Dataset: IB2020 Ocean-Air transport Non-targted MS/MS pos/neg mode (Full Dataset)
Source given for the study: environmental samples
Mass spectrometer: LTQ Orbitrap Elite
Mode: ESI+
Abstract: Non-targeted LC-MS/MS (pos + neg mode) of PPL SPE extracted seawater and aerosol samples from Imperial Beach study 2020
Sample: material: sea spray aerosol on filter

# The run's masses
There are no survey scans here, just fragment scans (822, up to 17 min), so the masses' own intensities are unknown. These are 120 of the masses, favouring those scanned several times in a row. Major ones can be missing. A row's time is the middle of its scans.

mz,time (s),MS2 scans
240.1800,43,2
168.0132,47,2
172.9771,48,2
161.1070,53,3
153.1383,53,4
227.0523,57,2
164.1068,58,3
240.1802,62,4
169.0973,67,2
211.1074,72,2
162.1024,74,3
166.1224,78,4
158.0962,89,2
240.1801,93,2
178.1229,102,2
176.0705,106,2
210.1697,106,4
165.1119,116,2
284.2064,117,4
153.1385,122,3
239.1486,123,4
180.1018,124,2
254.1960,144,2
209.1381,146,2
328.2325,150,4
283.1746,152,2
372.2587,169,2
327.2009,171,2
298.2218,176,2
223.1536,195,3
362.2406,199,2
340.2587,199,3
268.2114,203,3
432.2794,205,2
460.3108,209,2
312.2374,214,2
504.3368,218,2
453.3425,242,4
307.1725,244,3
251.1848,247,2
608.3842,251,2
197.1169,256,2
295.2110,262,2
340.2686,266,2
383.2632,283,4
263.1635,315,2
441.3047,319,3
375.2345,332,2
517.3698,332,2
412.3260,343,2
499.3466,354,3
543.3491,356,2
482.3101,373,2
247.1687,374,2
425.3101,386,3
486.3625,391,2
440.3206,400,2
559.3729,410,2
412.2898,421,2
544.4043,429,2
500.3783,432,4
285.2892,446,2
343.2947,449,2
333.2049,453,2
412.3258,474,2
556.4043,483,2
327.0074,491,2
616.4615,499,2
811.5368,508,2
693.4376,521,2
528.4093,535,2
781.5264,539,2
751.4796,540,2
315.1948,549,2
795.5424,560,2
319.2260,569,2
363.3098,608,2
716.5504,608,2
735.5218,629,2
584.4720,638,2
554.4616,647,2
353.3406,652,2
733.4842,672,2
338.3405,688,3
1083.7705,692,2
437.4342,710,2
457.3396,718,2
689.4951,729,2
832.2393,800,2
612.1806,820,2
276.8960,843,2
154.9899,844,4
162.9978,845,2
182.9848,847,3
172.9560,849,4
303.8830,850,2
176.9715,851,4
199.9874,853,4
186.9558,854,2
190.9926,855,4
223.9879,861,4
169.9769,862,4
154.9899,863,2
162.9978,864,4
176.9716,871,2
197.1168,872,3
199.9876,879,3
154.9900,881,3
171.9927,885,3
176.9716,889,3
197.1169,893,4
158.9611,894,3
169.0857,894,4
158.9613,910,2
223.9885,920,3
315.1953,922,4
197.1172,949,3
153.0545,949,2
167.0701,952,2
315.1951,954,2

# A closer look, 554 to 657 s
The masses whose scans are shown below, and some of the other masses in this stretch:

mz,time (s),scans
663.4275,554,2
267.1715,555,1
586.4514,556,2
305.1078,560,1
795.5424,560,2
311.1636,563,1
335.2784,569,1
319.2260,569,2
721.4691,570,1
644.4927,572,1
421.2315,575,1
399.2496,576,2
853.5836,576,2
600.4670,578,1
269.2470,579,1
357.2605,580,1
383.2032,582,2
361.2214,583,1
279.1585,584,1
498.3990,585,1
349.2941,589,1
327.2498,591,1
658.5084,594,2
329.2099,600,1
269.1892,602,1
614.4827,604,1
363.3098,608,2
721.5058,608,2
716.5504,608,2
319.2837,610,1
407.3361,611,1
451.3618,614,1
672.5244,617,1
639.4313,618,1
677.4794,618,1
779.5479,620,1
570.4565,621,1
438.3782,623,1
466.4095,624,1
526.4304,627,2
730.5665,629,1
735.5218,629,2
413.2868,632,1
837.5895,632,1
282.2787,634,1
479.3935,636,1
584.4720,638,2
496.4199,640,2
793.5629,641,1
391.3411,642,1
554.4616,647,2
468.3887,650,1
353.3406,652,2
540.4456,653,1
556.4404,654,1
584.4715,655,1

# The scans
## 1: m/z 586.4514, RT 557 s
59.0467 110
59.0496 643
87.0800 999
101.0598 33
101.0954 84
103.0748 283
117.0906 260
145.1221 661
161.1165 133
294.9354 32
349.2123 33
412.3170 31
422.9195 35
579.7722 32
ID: Ion C29H64NO10+, likely [M+NH4]+ of C29H60O10; structure open. Likely class: Organooxygen compounds.
Annotated peaks: m/z 59.0496 C3H7O+; m/z 87.0800 C5H11O+; m/z 101.0954 C6H13O+; m/z 103.0748 C5H11O2+; m/z 117.0906 C6H13O2+; m/z 145.1221 C8H17O2+; m/z 161.1165 C8H17O3+
Candidates for C29H60O10 [M+NH4]+, with the chance of each: 0.08 CCOCC(C)OCC(C)OCC(C)OCC(C)OCC(C)OCC(C)OCC(C)OCC(C)OCC(C)O; 0.06 CCOC(C)COC(C)COC(C)COC(C)COC(C)COC(C)COC(C)COC(C)COC(C)CO; 0.86 other

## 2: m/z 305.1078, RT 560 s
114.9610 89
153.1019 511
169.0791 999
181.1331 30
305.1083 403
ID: Best structure, with high confidence: diazinon, CCOP(=S)(OCC)Oc1cc(C)nc(C(C)C)n1 (C12H21N2O3PS, [M+H]+). Likely class: Carboxylic acids and derivatives.
Annotated peaks: m/z 114.9610 H4O3PS+; m/z 169.0791 C8H13N2S+; m/z 305.1083 precursor
Candidates for C12H21N2O3PS [M+H]+, with the chance of each: 0.93 diazinon, CCOP(=S)(OCC)Oc1cc(C)nc(C(C)C)n1; 0.07 other

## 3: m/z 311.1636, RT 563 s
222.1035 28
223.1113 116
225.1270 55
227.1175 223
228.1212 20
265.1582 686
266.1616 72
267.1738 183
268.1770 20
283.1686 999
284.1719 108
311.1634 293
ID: The ion is C20H23O3+.
Annotated peaks: m/z 223.1113 C16H15O+; m/z 225.1270 C16H17O+; m/z 265.1582 C19H21O+; m/z 267.1738 C19H23O+; m/z 283.1686 C19H23O2+; m/z 311.1634 precursor

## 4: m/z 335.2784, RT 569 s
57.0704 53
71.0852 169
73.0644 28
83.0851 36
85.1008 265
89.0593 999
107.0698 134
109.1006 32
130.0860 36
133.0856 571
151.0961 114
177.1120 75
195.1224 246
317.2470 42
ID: Ion C18H39O5+, likely [M+H]+ of C18H38O5; structure open. Likely class: Organooxygen compounds.
Annotated peaks: m/z 57.0704 C4H9+; m/z 71.0852 C5H11+; m/z 85.1008 C6H13+; m/z 107.0698 C4H11O3+; m/z 151.0961 C6H15O4+; m/z 195.1224 C8H19O5+

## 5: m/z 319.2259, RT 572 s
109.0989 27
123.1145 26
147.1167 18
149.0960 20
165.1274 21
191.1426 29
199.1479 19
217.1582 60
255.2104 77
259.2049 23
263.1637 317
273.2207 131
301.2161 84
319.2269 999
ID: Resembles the [M+H]+ spectrum of 7-oxo-13-epi-pimara-8,15-dien-18-oic acid (C=CC1(C)CCC2=C(C1)C(=O)CC1C(C)(C(=O)O)CCCC21C, m/z 317.2111); the precursor differs by +H2. That gives C20H30O3 ([M+H]+). Treat the relationship as a lead only.
Annotated peaks: m/z 147.1167 C11H15+; m/z 149.0960 C10H13O+; m/z 165.1274 C11H17O+; m/z 191.1426 C13H19O+; m/z 199.1479 C15H19+; m/z 217.1582 C15H21O+; m/z 255.2104 C19H27+; m/z 263.1637 C16H23O3+; m/z 273.2207 C19H29O+; m/z 301.2161 C20H29O2+; m/z 319.2269 precursor

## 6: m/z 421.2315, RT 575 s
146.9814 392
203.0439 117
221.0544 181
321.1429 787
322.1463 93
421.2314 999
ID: Ion C18H39NaO7P+, likely [M+Na]+ of C18H39O7P; structure open. Likely class: Organic phosphoric acids and derivatives.
Annotated peaks: m/z 146.9814 C2H5NaO4P+; m/z 203.0439 C6H13NaO4P+; m/z 221.0544 C6H15NaO5P+; m/z 321.1429 C12H27NaO6P+; m/z 421.2314 precursor
Candidates for C18H39O7P [M+Na]+, with the chance of each: 0.17 Tri(butoxyethyl)phosphate, CCCCOCCOP(=O)(OCCOCCCC)OCCOCCCC; 0.83 other

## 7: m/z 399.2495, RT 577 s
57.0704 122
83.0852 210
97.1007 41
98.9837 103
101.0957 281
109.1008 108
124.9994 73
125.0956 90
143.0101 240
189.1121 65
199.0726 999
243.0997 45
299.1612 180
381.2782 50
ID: Appears at about the same time as scan 6, and together they fit one molecule, C18H39O7P, as [M+Na]+ there and [M+H]+ here. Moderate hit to Tri(butoxyethyl)phosphate, CCCCOCCOP(=O)(OCCOCCCC)OCCOCCCC; C18H39O7P as [M+H]+. The formula is firmer than the structure. Class: Organic acids and derivatives / Organic phosphoric acids and derivatives.
Annotated peaks: m/z 57.0704 C4H9+; m/z 83.0852 C6H11+; m/z 98.9837 H4O4P+; m/z 101.0957 C6H13O+; m/z 124.9994 C2H6O4P+; m/z 143.0101 C2H8O5P+; m/z 199.0726 C6H16O5P+; m/z 299.1612 C12H28O6P+

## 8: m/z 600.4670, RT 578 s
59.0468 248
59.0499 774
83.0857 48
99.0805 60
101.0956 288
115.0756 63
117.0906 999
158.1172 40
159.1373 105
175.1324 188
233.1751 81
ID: Ion C30H66NO10+, likely [M+NH4]+ of C30H62O10; structure open. Likely class: Organooxygen compounds.
Annotated peaks: m/z 59.0499 C3H7O+; m/z 83.0857 C6H11+; m/z 99.0805 C6H11O+; m/z 101.0956 C6H13O+; m/z 115.0756 C6H11O2+; m/z 117.0906 C6H13O2+; m/z 158.1172 C8H16NO2+; m/z 159.1373 C9H19O2+; m/z 175.1324 C9H19O3+

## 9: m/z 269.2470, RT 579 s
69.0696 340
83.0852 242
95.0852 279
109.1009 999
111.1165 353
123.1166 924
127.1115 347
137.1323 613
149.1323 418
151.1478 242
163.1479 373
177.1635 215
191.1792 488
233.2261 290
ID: Ion C17H33O2+, likely [M+H]+ of C17H32O2; structure open.
Annotated peaks: m/z 69.0696 C5H9+; m/z 83.0852 C6H11+; m/z 95.0852 C7H11+; m/z 109.1009 C8H13+; m/z 111.1165 C8H15+; m/z 123.1166 C9H15+; m/z 127.1115 C8H15O+; m/z 137.1323 C10H17+; m/z 151.1478 C11H19+; m/z 191.1792 C14H23+; m/z 233.2261 C17H29+
Candidates for C17H32O2 [M+H]+, with the chance of each: 0.16 CC(O)CC1C(C)(O)CCC2C(C)(C)CCCC21C; 0.84 other

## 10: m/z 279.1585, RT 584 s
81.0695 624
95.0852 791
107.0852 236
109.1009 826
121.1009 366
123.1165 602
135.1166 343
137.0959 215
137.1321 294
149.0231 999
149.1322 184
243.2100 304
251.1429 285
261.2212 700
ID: Ion C16H23O4+, likely [M+H]+ of C16H22O4; structure open.
Annotated peaks: m/z 81.0695 C6H9+; m/z 95.0852 C7H11+; m/z 107.0852 C8H11+; m/z 109.1009 C8H13+; m/z 121.1009 C9H13+; m/z 123.1165 C9H15+; m/z 135.1166 C10H15+; m/z 137.0959 C9H13O+; m/z 137.1321 C10H17+; m/z 149.0231 C8H5O3+; m/z 149.1322 C11H17+

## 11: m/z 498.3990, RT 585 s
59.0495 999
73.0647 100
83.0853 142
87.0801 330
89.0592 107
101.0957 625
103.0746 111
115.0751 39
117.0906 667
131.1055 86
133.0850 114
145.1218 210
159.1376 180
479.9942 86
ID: Tentative composition C25H56NO8+. A better scan would help confirm this.
Annotated peaks: m/z 59.0495 C3H7O+; m/z 73.0647 C4H9O+; m/z 83.0853 C6H11+; m/z 87.0801 C5H11O+; m/z 89.0592 C4H9O2+; m/z 101.0957 C6H13O+; m/z 103.0746 C5H11O2+; m/z 117.0906 C6H13O2+; m/z 131.1055 C7H15O2+; m/z 133.0850 C6H13O3+; m/z 145.1218 C8H17O2+; m/z 159.1376 C9H19O2+
Candidates for C25H52O8 [M+NH4]+, with the chance of each: 0.24 CCCCCCCCCCCOCCOCCOCCOCCOCCOCCOCCO; 0.05 CCCCCCCCCCCCOCC(O)COCCOCCOCCOCCOCCO; 0.71 other

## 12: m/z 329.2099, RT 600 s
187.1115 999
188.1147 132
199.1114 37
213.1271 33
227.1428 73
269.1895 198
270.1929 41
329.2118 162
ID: Ion C21H29O3+, likely [M+H]+ of C21H28O3; structure open. Likely class: Prenol lipids.
Annotated peaks: m/z 187.1115 C13H15O+; m/z 227.1428 C16H19O+; m/z 269.1895 C19H25O+; m/z 329.2118 precursor
Candidates for C21H28O3 [M+H]+, with the chance of each: 0.49 methyl 7-oxodehydroabietate, COC(=O)C1(C)CCCC2(C)c3ccc(C(C)C)cc3C(=O)CC12; 0.14 COC(=O)C1(C)CCCC2(C)c3cc(O)c(C(C)C)cc3C=CC12; 0.06 C=C(C)c1cc(O)cc2c1CCC1C(C)(C(=O)OC)CCCC21C; 0.31 other

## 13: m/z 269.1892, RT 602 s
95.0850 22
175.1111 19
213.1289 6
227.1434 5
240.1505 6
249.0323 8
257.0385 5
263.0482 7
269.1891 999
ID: The ion is C19H25O+.
Annotated peaks: m/z 95.0850 C7H11+; m/z 175.1111 C12H15O+; m/z 240.1505 C17H20O+•; m/z 269.1891 precursor

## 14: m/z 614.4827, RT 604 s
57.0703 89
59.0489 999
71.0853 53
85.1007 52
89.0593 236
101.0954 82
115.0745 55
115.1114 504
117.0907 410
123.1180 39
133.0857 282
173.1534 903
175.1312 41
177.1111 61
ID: Ion C31H68NO10+, likely [M+NH4]+ of C31H64O10; structure open. Likely class: Organooxygen compounds.
Annotated peaks: m/z 57.0703 C4H9+; m/z 59.0489 C3H7O+; m/z 71.0853 C5H11+; m/z 85.1007 C6H13+; m/z 89.0593 C4H9O2+; m/z 101.0954 C6H13O+; m/z 115.0745 C6H11O2+; m/z 115.1114 C7H15O+; m/z 117.0907 C6H13O2+; m/z 133.0857 C6H13O3+; m/z 173.1534 C10H21O2+; m/z 177.1111 C8H17O4+
Candidates for C31H64O10 [M+NH4]+, with the chance of each: 0.46 CCCCOCC(C)OCC(C)OCC(C)OCC(C)OCC(C)OCC(C)OCC(C)OCC(C)OCC(C)O; 0.09 CCCCOC(C)COC(C)COC(C)COC(C)COC(C)COC(C)COC(C)COC(C)COC(C)CO; 0.45 other

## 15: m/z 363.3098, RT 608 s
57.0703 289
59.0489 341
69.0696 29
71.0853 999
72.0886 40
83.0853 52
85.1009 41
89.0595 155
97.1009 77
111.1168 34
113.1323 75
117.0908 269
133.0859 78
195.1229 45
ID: Ion C20H43O5+, likely [M+H]+ of C20H42O5; structure open. Likely class: Organooxygen compounds.
Annotated peaks: m/z 57.0703 C4H9+; m/z 59.0489 C3H7O+; m/z 71.0853 C5H11+; m/z 83.0853 C6H11+; m/z 85.1009 C6H13+; m/z 97.1009 C7H13+; m/z 113.1323 C8H17+; m/z 117.0908 C6H13O2+; m/z 195.1229 C8H19O5+
Candidates for C20H42O5 [M+H]+, with the chance of each: 0.17 CCCCC(CC)COCC(C)OCC(C)OCC(C)OCC(C)O; 0.14 CCCCCCCCOCC(C)OCC(C)OCC(C)OCC(C)O; 0.07 3,6,9,12-Tetraoxatetracosan-1-ol, CCCCCCCCCCCCOCCOCCOCCOCCO; 0.04 2-[2-[2-(2-octoxypropoxy)propoxy]propoxy]propan-1-ol, CCCCCCCCOC(C)COC(C)COC(C)COC(C)CO; 0.03 CCCCC(CC)COC(C)COC(C)COC(C)COC(C)CO; 0.55 other

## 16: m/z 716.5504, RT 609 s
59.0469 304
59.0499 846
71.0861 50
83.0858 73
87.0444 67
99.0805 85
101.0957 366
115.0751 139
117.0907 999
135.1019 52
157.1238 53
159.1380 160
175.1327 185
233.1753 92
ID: By mass alone: 117.0907 C6H13O2+, 115.0751 C6H11O2+, 101.0957 C6H13O+, 99.0805 C6H11O+.

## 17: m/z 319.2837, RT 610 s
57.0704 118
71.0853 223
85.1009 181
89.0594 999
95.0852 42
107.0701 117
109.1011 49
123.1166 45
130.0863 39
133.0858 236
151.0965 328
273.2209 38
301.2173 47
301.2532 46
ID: Formula C18H38O4, ion [M+H]+. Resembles Triethylene Glycol Monododecyl Ether (C(CC)CCCCCCCCCOCCOCCOCCO) but not peak for peak; possibly an isomer. Chain, branch and double-bond positions are not determined.
Annotated peaks: m/z 57.0704 C4H9+; m/z 71.0853 C5H11+; m/z 85.1009 C6H13+; m/z 107.0701 C4H11O3+; m/z 151.0965 C6H15O4+

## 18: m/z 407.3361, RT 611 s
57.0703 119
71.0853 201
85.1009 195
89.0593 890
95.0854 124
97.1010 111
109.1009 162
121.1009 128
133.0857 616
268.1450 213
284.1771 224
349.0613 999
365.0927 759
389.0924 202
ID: The ion is C22H47O6+. Likely class: Organooxygen compounds.
Annotated peaks: m/z 57.0703 C4H9+; m/z 71.0853 C5H11+; m/z 85.1009 C6H13+; m/z 95.0854 C7H11+; m/z 97.1010 C7H13+; m/z 109.1009 C8H13+; m/z 121.1009 C9H13+

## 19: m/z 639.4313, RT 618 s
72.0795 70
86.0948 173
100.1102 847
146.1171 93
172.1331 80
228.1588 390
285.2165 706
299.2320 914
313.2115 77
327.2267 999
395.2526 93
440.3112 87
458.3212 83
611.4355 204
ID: Ion C33H59N4O8+, likely [M+H]+ of C33H58N4O8; structure open. Likely class: Peptidomimetics.
Annotated peaks: m/z 146.1171 C7H16NO2+; m/z 172.1331 C9H18NO2+; m/z 228.1588 C12H22NO3+; m/z 285.2165 C15H29N2O3+; m/z 299.2320 C16H31N2O3+; m/z 313.2115 C16H29N2O4+; m/z 327.2267 C17H31N2O4+; m/z 395.2526 C21H35N2O5+; m/z 440.3112 C23H42N3O5+; m/z 458.3212 C23H44N3O6+; m/z 611.4355 C32H59N4O7+

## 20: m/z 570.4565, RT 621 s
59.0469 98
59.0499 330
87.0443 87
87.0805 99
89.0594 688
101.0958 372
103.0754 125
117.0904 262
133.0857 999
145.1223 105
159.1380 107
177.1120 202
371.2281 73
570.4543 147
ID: Ion C29H64NO9+, likely [M+NH4]+ of C29H60O9; structure open. Likely class: Organooxygen compounds.
Annotated peaks: m/z 59.0499 C3H7O+; m/z 87.0443 C4H7O2+; m/z 87.0805 C5H11O+; m/z 89.0594 C4H9O2+; m/z 101.0958 C6H13O+; m/z 103.0754 C5H11O2+; m/z 117.0904 C6H13O2+; m/z 133.0857 C6H13O3+; m/z 145.1223 C8H17O2+; m/z 159.1380 C9H19O2+; m/z 177.1120 C8H17O4+; m/z 570.4543 precursor

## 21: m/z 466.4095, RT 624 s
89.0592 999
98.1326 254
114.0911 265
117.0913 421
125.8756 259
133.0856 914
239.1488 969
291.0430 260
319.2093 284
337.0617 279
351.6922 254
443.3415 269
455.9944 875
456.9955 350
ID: Tentative composition C25H56NO6+.

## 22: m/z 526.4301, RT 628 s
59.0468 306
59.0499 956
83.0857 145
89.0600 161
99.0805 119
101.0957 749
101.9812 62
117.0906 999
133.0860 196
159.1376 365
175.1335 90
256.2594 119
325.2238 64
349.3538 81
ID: Ion C27H60NO8+, likely [M+NH4]+ of C27H56O8; structure open. Likely class: Organooxygen compounds.
Annotated peaks: m/z 59.0499 C3H7O+; m/z 83.0857 C6H11+; m/z 99.0805 C6H11O+; m/z 101.0957 C6H13O+; m/z 117.0906 C6H13O2+; m/z 159.1376 C9H19O2+

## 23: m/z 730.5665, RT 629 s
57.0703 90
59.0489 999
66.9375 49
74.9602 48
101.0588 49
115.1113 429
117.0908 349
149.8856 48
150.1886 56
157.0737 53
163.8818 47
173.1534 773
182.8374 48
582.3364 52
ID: Ion C37H80NO12+, likely [M+NH4]+ of C37H76O12; structure open. Likely class: Organooxygen compounds.
Annotated peaks: m/z 57.0703 C4H9+; m/z 59.0489 C3H7O+; m/z 101.0588 C5H9O2+; m/z 115.1113 C7H15O+; m/z 117.0908 C6H13O2+; m/z 173.1534 C10H21O2+
Candidates for C37H76O12 [M+NH4]+, with the chance of each: 0.35 CCCCOCC(C)OCC(C)OCC(C)OCC(C)OCC(C)OCC(C)OCC(C)OCC(C)OCC(C)OCC(C)OCC(C)O; 0.20 CCCCOC(C)COC(C)COC(C)COC(C)COC(C)COC(C)COC(C)COC(C)COC(C)COC(C)COC(C)CO; 0.03 CCCCOCCCOCCCOCCCOCCCOCCCOCCCOCCCOCCCOCCCOCCCOCCCO; 0.42 other

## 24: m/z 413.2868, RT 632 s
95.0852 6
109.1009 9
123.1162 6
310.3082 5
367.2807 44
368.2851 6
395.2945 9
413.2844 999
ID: [M+Na]+ of C21H42O6; a weak lead is methyl 2-[2-[2-(2-dodecoxyethoxy)ethoxy]ethoxy]acetate, CCCCCCCCCCCCOCCOCCOCCOCC(=O)OC or something close to it. This ion alone may not settle the call.
Annotated peaks: m/z 95.0852 C7H11+; m/z 109.1009 C8H13+; m/z 123.1162 C9H15+; m/z 367.2807 C20H40NaO4+; m/z 413.2844 precursor

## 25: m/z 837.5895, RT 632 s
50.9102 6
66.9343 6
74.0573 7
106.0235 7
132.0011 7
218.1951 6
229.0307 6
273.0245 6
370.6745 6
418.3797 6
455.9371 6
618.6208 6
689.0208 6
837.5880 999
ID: Tentative composition C42H86NaO14+. This ion alone may not settle the call.

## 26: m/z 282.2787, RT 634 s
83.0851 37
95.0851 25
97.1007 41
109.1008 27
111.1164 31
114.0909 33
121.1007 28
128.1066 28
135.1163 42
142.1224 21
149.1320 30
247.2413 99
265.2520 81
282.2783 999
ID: A weak lead: FA 18:1 amide, C18H35NO, [M+H]+.
Annotated peaks: m/z 83.0851 C6H11+; m/z 95.0851 C7H11+; m/z 97.1007 C7H13+; m/z 109.1008 C8H13+; m/z 111.1164 C8H15+; m/z 114.0909 C6H12NO+; m/z 121.1007 C9H13+; m/z 128.1066 C7H14NO+; m/z 135.1163 C10H15+; m/z 142.1224 C8H16NO+; m/z 149.1320 C11H17+; m/z 247.2413 C18H31+; m/z 265.2520 C18H33O+; m/z 282.2783 precursor

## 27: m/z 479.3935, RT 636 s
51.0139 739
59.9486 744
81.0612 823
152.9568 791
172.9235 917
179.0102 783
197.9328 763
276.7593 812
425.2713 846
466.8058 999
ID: Tentative composition C26H55O7+. A better scan would help confirm this.

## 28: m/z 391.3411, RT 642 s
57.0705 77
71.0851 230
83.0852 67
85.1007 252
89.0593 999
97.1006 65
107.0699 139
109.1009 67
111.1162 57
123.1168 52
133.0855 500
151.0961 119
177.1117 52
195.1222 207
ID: [M+H]+ of C22H46O5; a weak lead is 2-[2-[2-(2-tetradecoxyethoxy)ethoxy]ethoxy]ethanol, CCCCCCCCCCCCCCOCCOCCOCCOCCO or something close to it. Likely class: Organooxygen compounds.
Annotated peaks: m/z 57.0705 C4H9+; m/z 71.0851 C5H11+; m/z 83.0852 C6H11+; m/z 85.1007 C6H13+; m/z 97.1006 C7H13+; m/z 107.0699 C4H11O3+; m/z 109.1009 C8H13+; m/z 111.1162 C8H15+; m/z 123.1168 C9H15+; m/z 151.0961 C6H15O4+; m/z 195.1222 C8H19O5+

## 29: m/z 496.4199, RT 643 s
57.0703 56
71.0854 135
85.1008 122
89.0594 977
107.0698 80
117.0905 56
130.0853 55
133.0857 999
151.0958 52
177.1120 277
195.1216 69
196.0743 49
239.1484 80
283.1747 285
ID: Ion C26H58NO7+, likely [M+NH4]+ of C26H54O7; structure open.
Annotated peaks: m/z 57.0703 C4H9+; m/z 71.0854 C5H11+; m/z 85.1008 C6H13+; m/z 107.0698 C4H11O3+; m/z 117.0905 C6H13O2+; m/z 151.0958 C6H15O4+; m/z 195.1216 C8H19O5+; m/z 239.1484 C10H23O6+; m/z 283.1747 C12H27O7+

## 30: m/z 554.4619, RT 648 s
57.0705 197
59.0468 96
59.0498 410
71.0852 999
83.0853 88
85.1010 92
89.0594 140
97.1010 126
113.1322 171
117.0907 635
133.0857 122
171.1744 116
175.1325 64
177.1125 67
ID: Ion C29H64NO8+, likely [M+NH4]+ of C29H60O8; structure open. Likely class: Organooxygen compounds.
Annotated peaks: m/z 57.0705 C4H9+; m/z 59.0498 C3H7O+; m/z 71.0852 C5H11+; m/z 83.0853 C6H11+; m/z 85.1010 C6H13+; m/z 97.1010 C7H13+; m/z 113.1322 C8H17+; m/z 117.0907 C6H13O2+; m/z 171.1744 C11H23O+; m/z 175.1325 C9H19O3+
Candidates for C29H60O8 [M+NH4]+, with the chance of each: 0.15 CCCCCCCCOCC(C)OCC(C)OCC(C)OCC(C)OCC(C)OCC(C)OCC(C)O (in silico); 0.03 CCCCC(CC)COCC(C)OCC(C)OCC(C)OCC(C)OCC(C)OCC(C)OCC(C)O (in silico); 0.82 other

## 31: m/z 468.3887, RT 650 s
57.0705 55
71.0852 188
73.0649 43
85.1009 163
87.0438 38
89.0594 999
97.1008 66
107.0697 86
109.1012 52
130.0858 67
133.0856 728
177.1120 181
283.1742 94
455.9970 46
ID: [M+NH4]+ of C24H50O7; a weak lead is Hexaethylene glycol monododecyl ether, CCCCCCCCCCCCOCCOCCOCCOCCOCCOCCO or something close to it. Likely class: Organooxygen compounds.
Annotated peaks: m/z 57.0705 C4H9+; m/z 71.0852 C5H11+; m/z 73.0649 C4H9O+; m/z 85.1009 C6H13+; m/z 97.1008 C7H13+; m/z 107.0697 C4H11O3+; m/z 109.1012 C8H13+; m/z 283.1742 C12H27O7+

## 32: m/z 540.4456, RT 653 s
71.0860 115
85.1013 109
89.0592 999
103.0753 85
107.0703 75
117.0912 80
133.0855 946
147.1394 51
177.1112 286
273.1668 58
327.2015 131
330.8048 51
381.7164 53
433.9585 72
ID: [M+NH4]+ of C28H58O8; a weak lead is CCCCCCCCCCCCCCOCCOCCOCCOCCOCCOCCOCCO or something close to it. Likely class: Organooxygen compounds.
Annotated peaks: m/z 71.0860 C5H11+; m/z 85.1013 C6H13+; m/z 103.0753 C5H11O2+; m/z 107.0703 C4H11O3+; m/z 117.0912 C6H13O2+

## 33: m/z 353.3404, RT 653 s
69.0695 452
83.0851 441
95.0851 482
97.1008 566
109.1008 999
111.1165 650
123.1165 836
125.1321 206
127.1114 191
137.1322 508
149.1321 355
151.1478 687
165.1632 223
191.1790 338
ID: Ion C23H45O2+, likely [M+H]+ of C23H44O2; structure open.
Annotated peaks: m/z 69.0695 C5H9+; m/z 83.0851 C6H11+; m/z 95.0851 C7H11+; m/z 97.1008 C7H13+; m/z 109.1008 C8H13+; m/z 111.1165 C8H15+; m/z 123.1165 C9H15+; m/z 125.1321 C9H17+; m/z 127.1114 C8H15O+; m/z 137.1322 C10H17+; m/z 149.1321 C11H17+; m/z 151.1478 C11H19+; m/z 165.1632 C12H21+; m/z 191.1790 C14H23+

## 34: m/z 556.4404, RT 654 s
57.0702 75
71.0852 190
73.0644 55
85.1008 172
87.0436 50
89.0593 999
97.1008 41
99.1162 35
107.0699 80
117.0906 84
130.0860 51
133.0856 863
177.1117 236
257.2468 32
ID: The ion is C28H62NO9+. Likely class: Organooxygen compounds.
Annotated peaks: m/z 57.0702 C4H9+; m/z 71.0852 C5H11+; m/z 73.0644 C4H9O+; m/z 85.1008 C6H13+; m/z 87.0436 C4H7O2+; m/z 89.0593 C4H9O2+; m/z 97.1008 C7H13+; m/z 107.0699 C4H11O3+; m/z 117.0906 C6H13O2+; m/z 133.0856 C6H13O3+; m/z 177.1117 C8H17O4+

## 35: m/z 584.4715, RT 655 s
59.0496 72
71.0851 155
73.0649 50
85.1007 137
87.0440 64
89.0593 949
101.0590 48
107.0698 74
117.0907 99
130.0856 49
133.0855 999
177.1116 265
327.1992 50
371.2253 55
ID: [M+NH4]+ of C30H62O9; a weak lead is CCCCCCCCCCCCCCOCCOCCOCCOCCOCCOCCOCCOCCO or something close to it. Likely class: Organooxygen compounds.
Annotated peaks: m/z 59.0496 C3H7O+; m/z 71.0851 C5H11+; m/z 73.0649 C4H9O+; m/z 85.1007 C6H13+; m/z 87.0440 C4H7O2+; m/z 89.0593 C4H9O2+; m/z 101.0590 C5H9O2+; m/z 107.0698 C4H11O3+; m/z 117.0907 C6H13O2+; m/z 133.0855 C6H13O3+; m/z 177.1116 C8H17O4+; m/z 371.2253 C16H35O9+

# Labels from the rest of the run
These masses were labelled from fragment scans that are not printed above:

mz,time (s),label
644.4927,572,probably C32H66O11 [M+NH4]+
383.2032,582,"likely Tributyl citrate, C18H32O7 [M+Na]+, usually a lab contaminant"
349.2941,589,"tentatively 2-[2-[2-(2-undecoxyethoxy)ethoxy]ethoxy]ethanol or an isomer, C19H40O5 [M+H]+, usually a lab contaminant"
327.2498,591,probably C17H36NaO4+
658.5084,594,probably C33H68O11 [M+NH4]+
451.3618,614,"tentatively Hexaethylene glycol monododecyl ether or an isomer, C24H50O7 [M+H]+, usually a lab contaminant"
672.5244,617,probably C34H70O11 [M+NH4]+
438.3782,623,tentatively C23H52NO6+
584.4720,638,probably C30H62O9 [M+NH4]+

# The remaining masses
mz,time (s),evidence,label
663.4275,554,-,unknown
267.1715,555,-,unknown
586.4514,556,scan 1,probably C29H60O10 [M+NH4]+
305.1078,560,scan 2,"diazinon, C12H21N2O3PS [M+H]+"
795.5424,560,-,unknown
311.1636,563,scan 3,C20H23O3+
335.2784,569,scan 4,probably C18H38O5 [M+H]+
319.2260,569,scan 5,probably C20H30O3 [M+H]+
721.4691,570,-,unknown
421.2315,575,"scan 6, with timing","probably [M+Na]+ of the molecule that gives 399.2496 (tentatively Tri(butoxyethyl)phosphate or an isomer), usually a lab contaminant"
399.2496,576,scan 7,"tentatively Tri(butoxyethyl)phosphate or an isomer, C18H39O7P [M+H]+, usually a lab contaminant"
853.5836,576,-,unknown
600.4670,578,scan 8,probably C30H62O10 [M+NH4]+
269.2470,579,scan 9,probably C17H32O2 [M+H]+
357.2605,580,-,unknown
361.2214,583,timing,"probably [M+H]+ of the molecule that gives 383.2032 (likely Tributyl citrate), usually a lab contaminant"
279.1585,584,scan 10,probably C16H22O4 [M+H]+
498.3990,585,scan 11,tentatively C25H56NO8+
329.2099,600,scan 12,probably C21H28O3 [M+H]+
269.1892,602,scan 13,C19H25O+
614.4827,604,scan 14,probably C31H64O10 [M+NH4]+
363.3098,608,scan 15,probably C20H42O5 [M+H]+
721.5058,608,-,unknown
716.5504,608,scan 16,unknown
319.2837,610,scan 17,"tentatively Triethylene Glycol Monododecyl Ether or an isomer, C18H38O4 [M+H]+, usually a lab contaminant"
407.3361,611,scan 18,C22H47O6+
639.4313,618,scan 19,probably C33H58N4O8 [M+H]+
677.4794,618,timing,probably [M+Na]+ of the molecule that gives 672.5244 (C34H70O11)
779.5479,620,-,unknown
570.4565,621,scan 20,probably C29H60O9 [M+NH4]+
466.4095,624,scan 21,tentatively C25H56NO6+
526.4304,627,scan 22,probably C27H56O8 [M+NH4]+
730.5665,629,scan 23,probably C37H76O12 [M+NH4]+
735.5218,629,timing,probably [M+Na]+ of the molecule that gives 730.5665 (C37H76O12)
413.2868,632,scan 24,"tentatively methyl 2-[2-[2-(2-dodecoxyethoxy)ethoxy]ethoxy]acetate or an isomer, C21H42O6 [M+Na]+, usually a lab contaminant"
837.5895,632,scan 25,tentatively C42H86NaO14+
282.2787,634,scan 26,"tentatively FA 18:1 amide, C18H35NO [M+H]+, usually a lab contaminant"
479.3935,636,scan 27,tentatively C26H55O7+
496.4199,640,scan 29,probably C26H54O7 [M+NH4]+
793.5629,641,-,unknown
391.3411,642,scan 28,"tentatively 2-[2-[2-(2-tetradecoxyethoxy)ethoxy]ethoxy]ethanol or an isomer, C22H46O5 [M+H]+, usually a lab contaminant"
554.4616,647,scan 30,probably C29H60O8 [M+NH4]+
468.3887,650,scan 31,"tentatively Hexaethylene glycol monododecyl ether or an isomer, C24H50O7 [M+NH4]+, usually a lab contaminant"
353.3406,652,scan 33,probably C23H44O2 [M+H]+
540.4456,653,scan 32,"tentatively CCCCCCCCCCCCCCOCCOCCOCCOCCOCCOCCOCCO or an isomer, C28H58O8 [M+NH4]+, usually a lab contaminant"
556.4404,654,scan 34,C28H62NO9+
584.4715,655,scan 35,"tentatively CCCCCCCCCCCCCCOCCOCCOCCOCCOCCOCCOCCOCCO or an isomer, C30H62O9 [M+NH4]+, usually a lab contaminant"

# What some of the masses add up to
- At 576 s, 2 masses probably come from one molecule, tentatively Tri(butoxyethyl)phosphate or an isomer (C18H39O7P), usually a lab contaminant: 399.2496 [M+H]+ and 421.2315 [M+Na]+.
- At 582 s, 2 masses probably come from one molecule, likely Tributyl citrate (C18H32O7), usually a lab contaminant: 383.2032 [M+Na]+ and 361.2214 [M+H]+.
- At 617 s, 2 masses probably come from one molecule, C34H70O11: 672.5244 [M+NH4]+ and 677.4794 [M+Na]+.
- At 629 s, 2 masses probably come from one molecule, C37H76O12: 730.5665 [M+NH4]+ and 735.5218 [M+Na]+.